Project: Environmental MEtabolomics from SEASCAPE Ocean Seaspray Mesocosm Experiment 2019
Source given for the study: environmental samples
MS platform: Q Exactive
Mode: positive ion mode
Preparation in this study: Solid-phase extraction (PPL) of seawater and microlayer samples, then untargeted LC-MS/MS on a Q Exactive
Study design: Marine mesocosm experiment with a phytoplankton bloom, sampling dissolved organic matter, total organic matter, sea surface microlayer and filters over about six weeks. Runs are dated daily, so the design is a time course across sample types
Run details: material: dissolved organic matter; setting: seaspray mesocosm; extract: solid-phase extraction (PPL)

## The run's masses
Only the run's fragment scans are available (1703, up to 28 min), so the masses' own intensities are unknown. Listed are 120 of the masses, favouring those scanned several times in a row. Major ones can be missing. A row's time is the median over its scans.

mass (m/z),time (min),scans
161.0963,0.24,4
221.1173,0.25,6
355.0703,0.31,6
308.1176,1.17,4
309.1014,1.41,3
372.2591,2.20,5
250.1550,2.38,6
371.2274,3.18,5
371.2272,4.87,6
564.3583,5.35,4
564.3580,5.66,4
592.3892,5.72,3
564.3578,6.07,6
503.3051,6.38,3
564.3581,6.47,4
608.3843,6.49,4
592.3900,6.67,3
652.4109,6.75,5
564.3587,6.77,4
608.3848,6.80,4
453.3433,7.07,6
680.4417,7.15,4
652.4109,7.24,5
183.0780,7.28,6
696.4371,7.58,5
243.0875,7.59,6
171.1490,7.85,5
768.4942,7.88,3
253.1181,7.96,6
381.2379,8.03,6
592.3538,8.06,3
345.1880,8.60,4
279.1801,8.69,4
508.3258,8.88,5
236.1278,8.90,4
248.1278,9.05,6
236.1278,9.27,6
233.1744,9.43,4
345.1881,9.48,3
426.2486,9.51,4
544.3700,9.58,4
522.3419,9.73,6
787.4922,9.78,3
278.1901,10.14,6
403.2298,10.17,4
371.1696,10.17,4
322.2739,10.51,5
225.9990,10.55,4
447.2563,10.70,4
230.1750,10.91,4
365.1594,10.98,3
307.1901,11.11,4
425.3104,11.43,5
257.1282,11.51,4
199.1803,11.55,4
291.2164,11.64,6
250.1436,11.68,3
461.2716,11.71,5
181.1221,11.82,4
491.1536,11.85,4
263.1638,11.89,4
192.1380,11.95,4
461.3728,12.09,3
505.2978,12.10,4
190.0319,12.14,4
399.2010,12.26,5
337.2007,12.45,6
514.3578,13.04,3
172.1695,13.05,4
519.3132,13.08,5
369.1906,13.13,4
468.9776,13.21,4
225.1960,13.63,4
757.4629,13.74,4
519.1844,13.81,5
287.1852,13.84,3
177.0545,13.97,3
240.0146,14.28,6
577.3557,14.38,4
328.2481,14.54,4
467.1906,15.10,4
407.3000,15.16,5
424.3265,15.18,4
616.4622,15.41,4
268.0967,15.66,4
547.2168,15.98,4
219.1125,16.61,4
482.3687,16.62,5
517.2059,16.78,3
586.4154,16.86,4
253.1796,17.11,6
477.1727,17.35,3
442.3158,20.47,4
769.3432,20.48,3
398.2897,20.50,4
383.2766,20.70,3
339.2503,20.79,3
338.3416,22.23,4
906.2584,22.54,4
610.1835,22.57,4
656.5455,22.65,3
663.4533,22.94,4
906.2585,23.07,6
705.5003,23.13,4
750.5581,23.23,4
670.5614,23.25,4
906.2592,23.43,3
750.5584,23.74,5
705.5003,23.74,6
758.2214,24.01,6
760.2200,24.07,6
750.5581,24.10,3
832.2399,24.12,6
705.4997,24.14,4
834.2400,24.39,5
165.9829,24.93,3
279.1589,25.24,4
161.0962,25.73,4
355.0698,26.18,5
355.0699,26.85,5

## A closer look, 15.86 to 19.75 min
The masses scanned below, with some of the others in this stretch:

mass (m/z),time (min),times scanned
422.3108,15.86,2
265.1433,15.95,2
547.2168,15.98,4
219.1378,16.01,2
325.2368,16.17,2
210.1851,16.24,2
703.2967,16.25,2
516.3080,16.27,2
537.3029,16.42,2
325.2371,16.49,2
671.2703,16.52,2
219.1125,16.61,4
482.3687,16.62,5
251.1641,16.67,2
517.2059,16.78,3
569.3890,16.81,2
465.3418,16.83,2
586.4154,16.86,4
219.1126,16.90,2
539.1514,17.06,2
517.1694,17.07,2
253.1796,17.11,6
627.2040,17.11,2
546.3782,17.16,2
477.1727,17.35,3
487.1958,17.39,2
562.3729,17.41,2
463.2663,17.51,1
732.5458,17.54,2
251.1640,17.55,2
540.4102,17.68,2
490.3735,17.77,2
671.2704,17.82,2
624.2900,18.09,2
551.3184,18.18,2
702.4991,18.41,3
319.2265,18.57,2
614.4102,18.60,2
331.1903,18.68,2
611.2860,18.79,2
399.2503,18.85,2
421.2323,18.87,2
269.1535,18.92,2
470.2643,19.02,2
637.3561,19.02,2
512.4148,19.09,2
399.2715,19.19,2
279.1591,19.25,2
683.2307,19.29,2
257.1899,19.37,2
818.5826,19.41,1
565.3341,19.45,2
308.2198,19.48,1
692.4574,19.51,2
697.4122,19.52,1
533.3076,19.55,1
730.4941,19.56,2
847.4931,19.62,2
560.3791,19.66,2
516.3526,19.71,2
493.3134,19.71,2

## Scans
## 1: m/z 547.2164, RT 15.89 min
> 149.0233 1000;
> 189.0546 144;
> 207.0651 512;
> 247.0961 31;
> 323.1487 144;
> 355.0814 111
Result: Ion formula probably C28H35O11+. Confidence 0.58.
Annotated peaks:
  355.0814 C19H15O7+
  323.1487 C17H23O6+
  207.0651 C11H11O4+
  189.0546 C11H9O3+
  149.0233 C8H5O3+

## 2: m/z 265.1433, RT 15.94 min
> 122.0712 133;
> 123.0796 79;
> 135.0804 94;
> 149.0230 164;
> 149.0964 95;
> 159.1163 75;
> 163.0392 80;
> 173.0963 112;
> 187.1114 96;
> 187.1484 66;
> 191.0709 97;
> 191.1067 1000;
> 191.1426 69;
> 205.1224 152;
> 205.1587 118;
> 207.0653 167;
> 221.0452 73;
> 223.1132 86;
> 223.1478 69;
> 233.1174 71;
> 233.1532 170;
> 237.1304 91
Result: The ion is C15H21O4+. Confidence 1.00.
Annotated peaks:
  233.1174 C14H17O3+
  207.0653 C11H11O4+
  205.1224 C13H17O2+
  191.1426 C13H19O+
  191.1067 C12H15O2+
  191.0709 C11H11O3+
  187.1484 C14H19+
  187.1114 C13H15O+
  173.0963 C12H13O+
  163.0392 C9H7O3+
  159.1163 C12H15+
  149.0964 C10H13O+
  149.0230 C8H5O3+
  135.0804 C9H11O+
  123.0796 C8H11O+

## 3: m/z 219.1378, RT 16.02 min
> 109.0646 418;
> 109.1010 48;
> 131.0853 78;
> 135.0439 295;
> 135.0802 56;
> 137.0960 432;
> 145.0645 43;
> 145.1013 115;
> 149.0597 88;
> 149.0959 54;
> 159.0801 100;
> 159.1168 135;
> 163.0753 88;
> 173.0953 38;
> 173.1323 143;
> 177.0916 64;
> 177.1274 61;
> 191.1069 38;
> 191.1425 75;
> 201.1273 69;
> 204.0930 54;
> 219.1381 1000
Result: The ion is C14H19O2+. Confidence 0.99.
Annotated peaks:
  219.1381 C14H19O2+ precursor
  201.1273 C14H17O+
  191.1425 C13H19O+
  191.1069 C12H15O2+
  177.1274 C12H17O+
  177.0916 C11H13O2+
  173.1323 C13H17+
  173.0953 C12H13O+
  163.0753 C10H11O2+
  159.1168 C12H15+
  159.0801 C11H11O+
  149.0959 C10H13O+
  149.0597 C9H9O2+
  145.1013 C11H13+
  145.0645 C10H9O+
  137.0960 C9H13O+
  135.0802 C9H11O+
  135.0439 C8H7O2+
  131.0853 C10H11+
  109.1010 C8H13+
  109.0646 C7H9O+

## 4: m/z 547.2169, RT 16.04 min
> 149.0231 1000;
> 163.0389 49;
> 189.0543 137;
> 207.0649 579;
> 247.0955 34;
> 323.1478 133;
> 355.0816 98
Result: Ion formula probably C28H35O11+. Confidence 0.58.
Annotated peaks:
  355.0816 C19H15O7+
  323.1478 C17H23O6+
  207.0649 C11H11O4+
  189.0543 C11H9O3+
  163.0389 C9H7O3+
  149.0231 C8H5O3+

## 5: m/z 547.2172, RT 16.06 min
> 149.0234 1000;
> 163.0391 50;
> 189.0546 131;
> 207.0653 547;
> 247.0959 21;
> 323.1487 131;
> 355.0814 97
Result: Ion formula probably C28H35O11+. Confidence 0.58.
Annotated peaks:
  355.0814 C19H15O7+
  323.1487 C17H23O6+
  207.0653 C11H11O4+
  189.0546 C11H9O3+
  163.0391 C9H7O3+
  149.0234 C8H5O3+

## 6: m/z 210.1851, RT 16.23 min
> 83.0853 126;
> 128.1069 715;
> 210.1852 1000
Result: Ion C13H24NO+, likely [M+H]+ of C13H23NO; structure open. Confidence 0.97.
Annotated peaks:
  210.1852 C13H24NO+ precursor
  128.1069 C7H14NO+
  83.0853 C6H11+
Ranked candidates for C13H23NO [M+H]+:
  N,N-dicyclohexylformamide, O=CN(C1CCCCC1)C1CCCCC1 0.40
  N-cyclohexylcyclohexanecarboxamide, O=C(NC1CCCCC1)C1CCCCC1 0.07
  other 0.53

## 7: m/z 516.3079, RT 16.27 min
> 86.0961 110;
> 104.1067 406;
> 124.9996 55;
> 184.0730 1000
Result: [M+H]+ of LPC 18:4, C26H46NO7P (rule-based lipid annotation).
Annotated peaks:
  184.0730 C5H15NO4P+
  124.9996 C2H6O4P+
  104.1067 C5H14NO+
  86.0961 C5H12N+

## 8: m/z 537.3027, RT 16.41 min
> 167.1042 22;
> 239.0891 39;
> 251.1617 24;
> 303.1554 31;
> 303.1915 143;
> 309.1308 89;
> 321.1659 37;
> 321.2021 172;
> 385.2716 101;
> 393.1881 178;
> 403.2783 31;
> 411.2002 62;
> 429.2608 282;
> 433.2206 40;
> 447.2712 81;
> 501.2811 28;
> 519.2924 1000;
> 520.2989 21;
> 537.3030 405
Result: Ion C27H46NaO9+, likely [M+Na]+ of C27H46O9; structure open. Confidence 0.99.
Annotated peaks:
  537.3030 C27H46NaO9+ precursor
  519.2924 C27H44NaO8+
  447.2712 C24H40NaO6+
  429.2608 C24H38NaO5+
  411.2002 C21H31O8+
  393.1881 C19H30NaO7+
  385.2716 C23H38NaO3+
  309.1308 C14H22NaO6+

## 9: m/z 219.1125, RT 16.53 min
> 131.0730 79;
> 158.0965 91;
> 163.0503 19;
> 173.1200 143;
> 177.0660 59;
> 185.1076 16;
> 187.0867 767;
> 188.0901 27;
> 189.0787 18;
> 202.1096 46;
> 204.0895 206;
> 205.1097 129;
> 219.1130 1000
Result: Ion C12H15N2O2+, likely [M+H]+ of C12H14N2O2; structure open. Confidence 0.95.
Annotated peaks:
  219.1130 C12H15N2O2+ precursor
  204.0895 C11H12N2O2+•
  187.0867 C11H11N2O+
  177.0660 C9H9N2O2+
  158.0965 C11H12N+
  131.0730 C9H9N+•
Ranked candidates for C12H14N2O2 [M+H]+:
  2,2,4-trimethyl-6-nitro-1H-quinoline, CC1=CC(C)(C)Nc2ccc([N+](=O)[O-])cc21 0.31
  2,2,4-trimethyl-7-nitro-1H-quinoline, CC1=CC(C)(C)Nc2cc([N+](=O)[O-])ccc21 0.21
  1,3,3-trimethyl-2-methylidene-5-nitroindole, C=C1N(C)c2ccc([N+](=O)[O-])cc2C1(C)C 0.06
  other 0.42

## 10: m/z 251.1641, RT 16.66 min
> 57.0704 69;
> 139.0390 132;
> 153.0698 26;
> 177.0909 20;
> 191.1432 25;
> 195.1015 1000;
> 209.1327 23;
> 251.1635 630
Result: The ion is C15H23O3+. Confidence 1.00.
Annotated peaks:
  251.1635 C15H23O3+ precursor
  195.1015 C11H15O3+
  139.0390 C7H7O3+
  57.0704 C4H9+

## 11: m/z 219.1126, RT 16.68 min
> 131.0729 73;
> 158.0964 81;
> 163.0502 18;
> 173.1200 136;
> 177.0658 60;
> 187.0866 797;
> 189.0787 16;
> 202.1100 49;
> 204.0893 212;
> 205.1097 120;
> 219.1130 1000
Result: Ion C12H15N2O2+, likely [M+H]+ of C12H14N2O2; structure open. Confidence 0.95.
Annotated peaks:
  219.1130 C12H15N2O2+ precursor
  204.0893 C11H12N2O2+•
  187.0866 C11H11N2O+
  177.0658 C9H9N2O2+
  158.0964 C11H12N+
Ranked candidates for C12H14N2O2 [M+H]+:
  2,2,4-trimethyl-6-nitro-1H-quinoline, CC1=CC(C)(C)Nc2ccc([N+](=O)[O-])cc21 0.31
  2,2,4-trimethyl-7-nitro-1H-quinoline, CC1=CC(C)(C)Nc2cc([N+](=O)[O-])ccc21 0.21
  1,3,3-trimethyl-2-methylidene-5-nitroindole, C=C1N(C)c2ccc([N+](=O)[O-])cc2C1(C)C 0.06
  other 0.42

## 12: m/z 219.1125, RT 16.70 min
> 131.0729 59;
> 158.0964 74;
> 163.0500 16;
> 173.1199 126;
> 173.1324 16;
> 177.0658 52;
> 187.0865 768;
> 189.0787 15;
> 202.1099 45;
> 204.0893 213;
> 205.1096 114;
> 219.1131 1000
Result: Ion C12H15N2O2+, likely [M+H]+ of C12H14N2O2; structure open. Confidence 0.95.
Annotated peaks:
  219.1131 C12H15N2O2+ precursor
  204.0893 C11H12N2O2+•
  187.0865 C11H11N2O+
  177.0658 C9H9N2O2+
  158.0964 C11H12N+
Ranked candidates for C12H14N2O2 [M+H]+:
  2,2,4-trimethyl-6-nitro-1H-quinoline, CC1=CC(C)(C)Nc2ccc([N+](=O)[O-])cc21 0.31
  2,2,4-trimethyl-7-nitro-1H-quinoline, CC1=CC(C)(C)Nc2cc([N+](=O)[O-])ccc21 0.21
  1,3,3-trimethyl-2-methylidene-5-nitroindole, C=C1N(C)c2ccc([N+](=O)[O-])cc2C1(C)C 0.06
  other 0.42

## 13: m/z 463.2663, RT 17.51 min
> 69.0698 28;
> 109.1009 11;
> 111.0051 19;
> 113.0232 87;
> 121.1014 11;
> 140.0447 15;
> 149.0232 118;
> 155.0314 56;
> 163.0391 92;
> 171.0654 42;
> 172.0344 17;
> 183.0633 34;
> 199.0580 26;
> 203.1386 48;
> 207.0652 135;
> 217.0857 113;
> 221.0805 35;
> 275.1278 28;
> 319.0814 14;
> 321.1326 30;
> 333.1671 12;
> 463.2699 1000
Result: Small ions: 171.0654 C8H11O4+, 121.1014 C9H13+, 113.0232 C5H5O3+, 109.1009 C8H13+, 69.0698 C5H9+. Ranked ion formulas (unconfirmed): C24H40NaO7+ 0.24.

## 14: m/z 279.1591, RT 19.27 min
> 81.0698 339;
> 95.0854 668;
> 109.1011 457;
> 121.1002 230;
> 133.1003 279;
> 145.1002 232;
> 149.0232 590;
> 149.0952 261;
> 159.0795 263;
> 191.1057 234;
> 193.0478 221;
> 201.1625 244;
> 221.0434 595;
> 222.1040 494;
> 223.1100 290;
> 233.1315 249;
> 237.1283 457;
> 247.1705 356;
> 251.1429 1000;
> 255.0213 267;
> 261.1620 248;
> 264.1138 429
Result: The ion is C16H23O4+.

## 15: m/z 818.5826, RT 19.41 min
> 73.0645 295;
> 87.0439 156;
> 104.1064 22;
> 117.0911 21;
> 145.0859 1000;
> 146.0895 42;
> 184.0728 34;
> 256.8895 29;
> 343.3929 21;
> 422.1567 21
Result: Small ions: 145.0859 C7H13O3+, 87.0439 C4H7O2+, 73.0645 C4H9O+.

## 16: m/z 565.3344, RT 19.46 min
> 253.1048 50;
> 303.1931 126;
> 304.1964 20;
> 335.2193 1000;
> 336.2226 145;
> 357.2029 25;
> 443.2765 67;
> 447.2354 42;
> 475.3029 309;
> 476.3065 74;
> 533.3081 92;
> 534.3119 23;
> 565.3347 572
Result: Ion C29H50NaO9+, likely [M+Na]+ of C29H50O9; structure open. Confidence 0.98.
Annotated peaks:
  565.3347 C29H50NaO9+ precursor
  533.3081 C28H46NaO8+
  475.3029 C26H44NaO6+
  447.2354 C23H36NaO7+
  443.2765 C25H40NaO5+
  335.2193 C18H32NaO4+
  303.1931 C17H28NaO3+
  253.1048 C11H18NaO5+

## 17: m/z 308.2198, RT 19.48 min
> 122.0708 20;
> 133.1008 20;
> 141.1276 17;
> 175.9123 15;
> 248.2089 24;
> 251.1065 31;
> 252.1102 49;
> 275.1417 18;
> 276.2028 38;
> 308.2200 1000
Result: The ion is C16H31NNaO3+. This ion alone may not settle the call.

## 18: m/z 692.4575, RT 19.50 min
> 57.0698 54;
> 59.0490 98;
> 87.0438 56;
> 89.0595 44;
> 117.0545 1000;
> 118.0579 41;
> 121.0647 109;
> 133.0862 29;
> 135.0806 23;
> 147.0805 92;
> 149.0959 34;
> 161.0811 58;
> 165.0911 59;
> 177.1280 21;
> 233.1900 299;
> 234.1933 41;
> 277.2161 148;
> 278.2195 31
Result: Ion C35H66NO12+, likely [M+NH4]+ of C35H62O12; structure open. Confidence 1.00.
Annotated peaks:
  277.2161 C18H29O2+
  233.1900 C16H25O+
  165.0911 C10H13O2+
  161.0811 C7H13O4+
  147.0805 C10H11O+
  121.0647 C8H9O+
  117.0545 C5H9O3+
  89.0595 C4H9O2+
  87.0438 C4H7O2+
  59.0490 C3H7O+
  57.0698 C4H9+
Ranked candidates for C35H62O12 [M+NH4]+:
  COC(=O)COCCOCCOCCOCCOCCOCCOCCOCCOCCOc1ccc(C(C)(C)CC(C)(C)C)cc1 (in silico) 0.20
  CCCCCCCCc1ccc(OCCOCCOCCOCCOCCOCCOCCOCCOCCOCC(=O)OC)cc1 0.06
  other 0.74

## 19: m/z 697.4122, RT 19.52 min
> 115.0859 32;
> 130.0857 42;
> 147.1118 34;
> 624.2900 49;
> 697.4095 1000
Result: Elutes with scan 18, and together they fit one molecule, C35H62O12, as [M+NH4]+ there and [M+Na]+ here. The ion is then C35H62NaO12+.

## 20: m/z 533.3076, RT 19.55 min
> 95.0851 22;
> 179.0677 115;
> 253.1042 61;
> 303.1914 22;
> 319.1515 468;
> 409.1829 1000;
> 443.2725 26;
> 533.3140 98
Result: Ion formula probably C28H46NaO8+. A better scan would help confirm this. Confidence 0.74.
Annotated peaks:
  533.3140 C28H46NaO8+ precursor
  409.1829 C19H30NaO8+
  319.1515 C16H24NaO5+
  253.1042 C11H18NaO5+
  179.0677 C8H12NaO3+

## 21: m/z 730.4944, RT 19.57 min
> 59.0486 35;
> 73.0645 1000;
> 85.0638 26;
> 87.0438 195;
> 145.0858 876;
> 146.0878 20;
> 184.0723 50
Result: Ion formula probably C35H72NO14+. Confidence 0.50.
Annotated peaks:
  145.0858 C7H13O3+
  87.0438 C4H7O2+
  73.0645 C4H9O+

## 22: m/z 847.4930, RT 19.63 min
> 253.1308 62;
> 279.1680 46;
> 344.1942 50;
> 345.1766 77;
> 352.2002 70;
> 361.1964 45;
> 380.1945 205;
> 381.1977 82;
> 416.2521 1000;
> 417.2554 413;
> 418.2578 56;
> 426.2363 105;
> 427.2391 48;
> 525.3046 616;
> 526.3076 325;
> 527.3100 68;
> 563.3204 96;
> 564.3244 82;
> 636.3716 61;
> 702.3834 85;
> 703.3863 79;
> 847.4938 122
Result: Ion C44H68N6NaO9+, likely [M+Na]+ of C44H68N6O9; structure open. Confidence 0.81.
Annotated peaks:
  847.4938 C44H68N6NaO9+ precursor
  702.3834 C37H53N5NaO7+
  636.3716 C33H51N5NaO6+
  564.3244 C27H47N3NaO8+
  426.2363 C22H33N3NaO4+
  416.2521 C21H35N3NaO4+
  380.1945 C20H27N3NaO3+
  345.1766 C14H25N4O6+
  344.1942 C17H27N3NaO3+
  279.1680 C13H24N2NaO3+
  253.1308 C14H18N2NaO+

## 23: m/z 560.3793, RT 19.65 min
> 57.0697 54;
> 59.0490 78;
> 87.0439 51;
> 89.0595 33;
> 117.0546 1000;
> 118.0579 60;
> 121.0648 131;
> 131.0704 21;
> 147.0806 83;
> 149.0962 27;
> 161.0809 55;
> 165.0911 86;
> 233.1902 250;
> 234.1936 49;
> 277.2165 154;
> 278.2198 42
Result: Ion C29H54NO9+, likely [M+NH4]+ of C29H50O9; structure open. Confidence 0.98.
Annotated peaks:
  277.2165 C18H29O2+
  233.1902 C16H25O+
  165.0911 C10H13O2+
  161.0809 C7H13O4+
  147.0806 C10H11O+
  121.0648 C8H9O+
  117.0546 C5H9O3+
  87.0439 C4H7O2+
  59.0490 C3H7O+
  57.0697 C4H9+
Ranked candidates for C29H50O9 [M+NH4]+:
  COC(=O)COCCOCCOCCOCCOCCOCCOc1ccc(C(C)(C)CC(C)(C)C)cc1 (in silico) 0.22
  CCCCCCCCc1ccc(OCCOCCOCCOCCOCCOCCOCC(=O)OC)cc1 0.04
  other 0.74

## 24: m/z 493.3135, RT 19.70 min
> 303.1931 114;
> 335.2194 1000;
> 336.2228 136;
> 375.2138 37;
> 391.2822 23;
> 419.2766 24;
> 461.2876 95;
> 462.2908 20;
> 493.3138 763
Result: Ion C26H46NaO7+, likely [M+Na]+ of C26H46O7; structure open. Confidence 0.98.
Annotated peaks:
  493.3138 C26H46NaO7+ precursor
  461.2876 C25H42NaO6+
  335.2194 C18H32NaO4+
  303.1931 C17H28NaO3+

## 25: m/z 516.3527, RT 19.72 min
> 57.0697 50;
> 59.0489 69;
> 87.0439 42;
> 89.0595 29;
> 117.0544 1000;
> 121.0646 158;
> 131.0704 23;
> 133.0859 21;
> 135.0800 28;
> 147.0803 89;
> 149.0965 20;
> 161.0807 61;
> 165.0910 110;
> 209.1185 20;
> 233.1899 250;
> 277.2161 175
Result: Ion C27H50NO8+, likely [M+NH4]+ of C27H46O8; structure open. Confidence 0.99.
Annotated peaks:
  277.2161 C18H29O2+
  233.1899 C16H25O+
  165.0910 C10H13O2+
  161.0807 C7H13O4+
  147.0803 C10H11O+
  121.0646 C8H9O+
  117.0544 C5H9O3+
  87.0439 C4H7O2+
  59.0489 C3H7O+
  57.0697 C4H9+
Ranked candidates for C27H46O8 [M+NH4]+:
  COC(=O)COCCOCCOCCOCCOCCOc1ccc(C(C)(C)CC(C)(C)C)cc1 (in silico) 0.23
  other 0.77

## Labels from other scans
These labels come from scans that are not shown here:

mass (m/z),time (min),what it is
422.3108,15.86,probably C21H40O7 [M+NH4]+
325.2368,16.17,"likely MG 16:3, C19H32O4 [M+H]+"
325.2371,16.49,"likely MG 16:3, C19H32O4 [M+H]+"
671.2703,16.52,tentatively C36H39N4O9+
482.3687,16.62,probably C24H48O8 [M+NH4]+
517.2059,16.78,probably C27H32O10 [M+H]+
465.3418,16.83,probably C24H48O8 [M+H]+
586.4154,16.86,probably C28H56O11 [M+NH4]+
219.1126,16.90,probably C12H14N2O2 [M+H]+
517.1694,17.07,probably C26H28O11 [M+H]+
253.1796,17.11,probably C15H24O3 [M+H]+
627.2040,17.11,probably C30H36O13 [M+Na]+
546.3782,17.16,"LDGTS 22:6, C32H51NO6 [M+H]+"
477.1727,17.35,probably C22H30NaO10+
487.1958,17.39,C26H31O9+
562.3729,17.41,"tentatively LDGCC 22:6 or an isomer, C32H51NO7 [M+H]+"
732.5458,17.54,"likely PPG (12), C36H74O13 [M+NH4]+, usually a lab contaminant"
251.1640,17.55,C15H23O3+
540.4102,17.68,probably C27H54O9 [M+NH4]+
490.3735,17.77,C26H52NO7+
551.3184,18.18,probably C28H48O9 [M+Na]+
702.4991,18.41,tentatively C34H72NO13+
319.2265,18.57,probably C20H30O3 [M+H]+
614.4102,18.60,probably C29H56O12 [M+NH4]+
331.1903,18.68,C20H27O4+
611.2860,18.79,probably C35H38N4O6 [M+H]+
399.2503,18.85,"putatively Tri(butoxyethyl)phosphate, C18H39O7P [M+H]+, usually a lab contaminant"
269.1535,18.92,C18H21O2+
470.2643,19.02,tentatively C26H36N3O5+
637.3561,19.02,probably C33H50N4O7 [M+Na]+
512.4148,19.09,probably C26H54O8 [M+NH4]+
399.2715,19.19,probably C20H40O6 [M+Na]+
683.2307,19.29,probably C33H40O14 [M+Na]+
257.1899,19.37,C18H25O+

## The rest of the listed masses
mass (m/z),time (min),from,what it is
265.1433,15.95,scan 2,C15H21O4+
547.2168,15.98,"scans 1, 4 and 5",tentatively C28H35O11+
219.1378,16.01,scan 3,C14H19O2+
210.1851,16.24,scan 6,probably C13H23NO [M+H]+
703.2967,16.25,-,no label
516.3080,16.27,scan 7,"LPC 18:4, C26H46NO7P [M+H]+"
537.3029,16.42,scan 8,probably C27H46O9 [M+Na]+
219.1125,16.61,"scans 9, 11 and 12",probably C12H14N2O2 [M+H]+
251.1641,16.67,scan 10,C15H23O3+
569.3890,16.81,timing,probably [M+H]+ of the molecule that gives 586.4154 (C28H56O11)
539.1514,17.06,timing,probably [M+Na]+ of the molecule that gives 517.1694 (C26H28O11)
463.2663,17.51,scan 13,no label
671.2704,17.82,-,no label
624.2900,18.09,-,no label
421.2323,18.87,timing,"probably [M+Na]+ of the molecule that gives 399.2503 (putatively Tri(butoxyethyl)phosphate), usually a lab contaminant"
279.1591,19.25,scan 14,probably C16H23O4+
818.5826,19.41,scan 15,no label
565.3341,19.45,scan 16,probably C29H50O9 [M+Na]+
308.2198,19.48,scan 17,probably C16H31NNaO3+
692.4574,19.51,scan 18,"probably C35H62O12 [M+NH4]+, in a PEG-type series, so probably a contaminant"
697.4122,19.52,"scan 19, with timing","probably [M+Na]+ of the molecule that gives 692.4574 (C35H62O12), in a PEG-type series, so probably a contaminant"
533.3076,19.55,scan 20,tentatively C28H46NaO8+
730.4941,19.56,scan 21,tentatively C35H72NO14+
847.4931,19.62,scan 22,probably C44H68N6O9 [M+Na]+
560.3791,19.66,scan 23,"probably C29H50O9 [M+NH4]+, in a PEG-type series, so probably a contaminant"
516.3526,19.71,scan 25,"probably C27H46O8 [M+NH4]+, in a PEG-type series, so probably a contaminant"
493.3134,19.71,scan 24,probably C26H46O7 [M+Na]+

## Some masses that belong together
- At 16.86 min, 2 masses probably come from one molecule, C28H56O11: 586.4154 [M+NH4]+ and 569.3890 [M+H]+.
- At 17.07 min, 2 masses probably come from one molecule, C26H28O11: 517.1694 [M+H]+ and 539.1514 [M+Na]+.
- At 18.85 min, 2 masses probably come from one molecule, putatively Tri(butoxyethyl)phosphate (C18H39O7P), usually a lab contaminant: 399.2503 [M+H]+ and 421.2323 [M+Na]+.
- At 19.51 min, 2 masses probably come from one molecule, C35H62O12, in a PEG-type series, so probably a contaminant: 692.4574 [M+NH4]+ and 697.4122 [M+Na]+.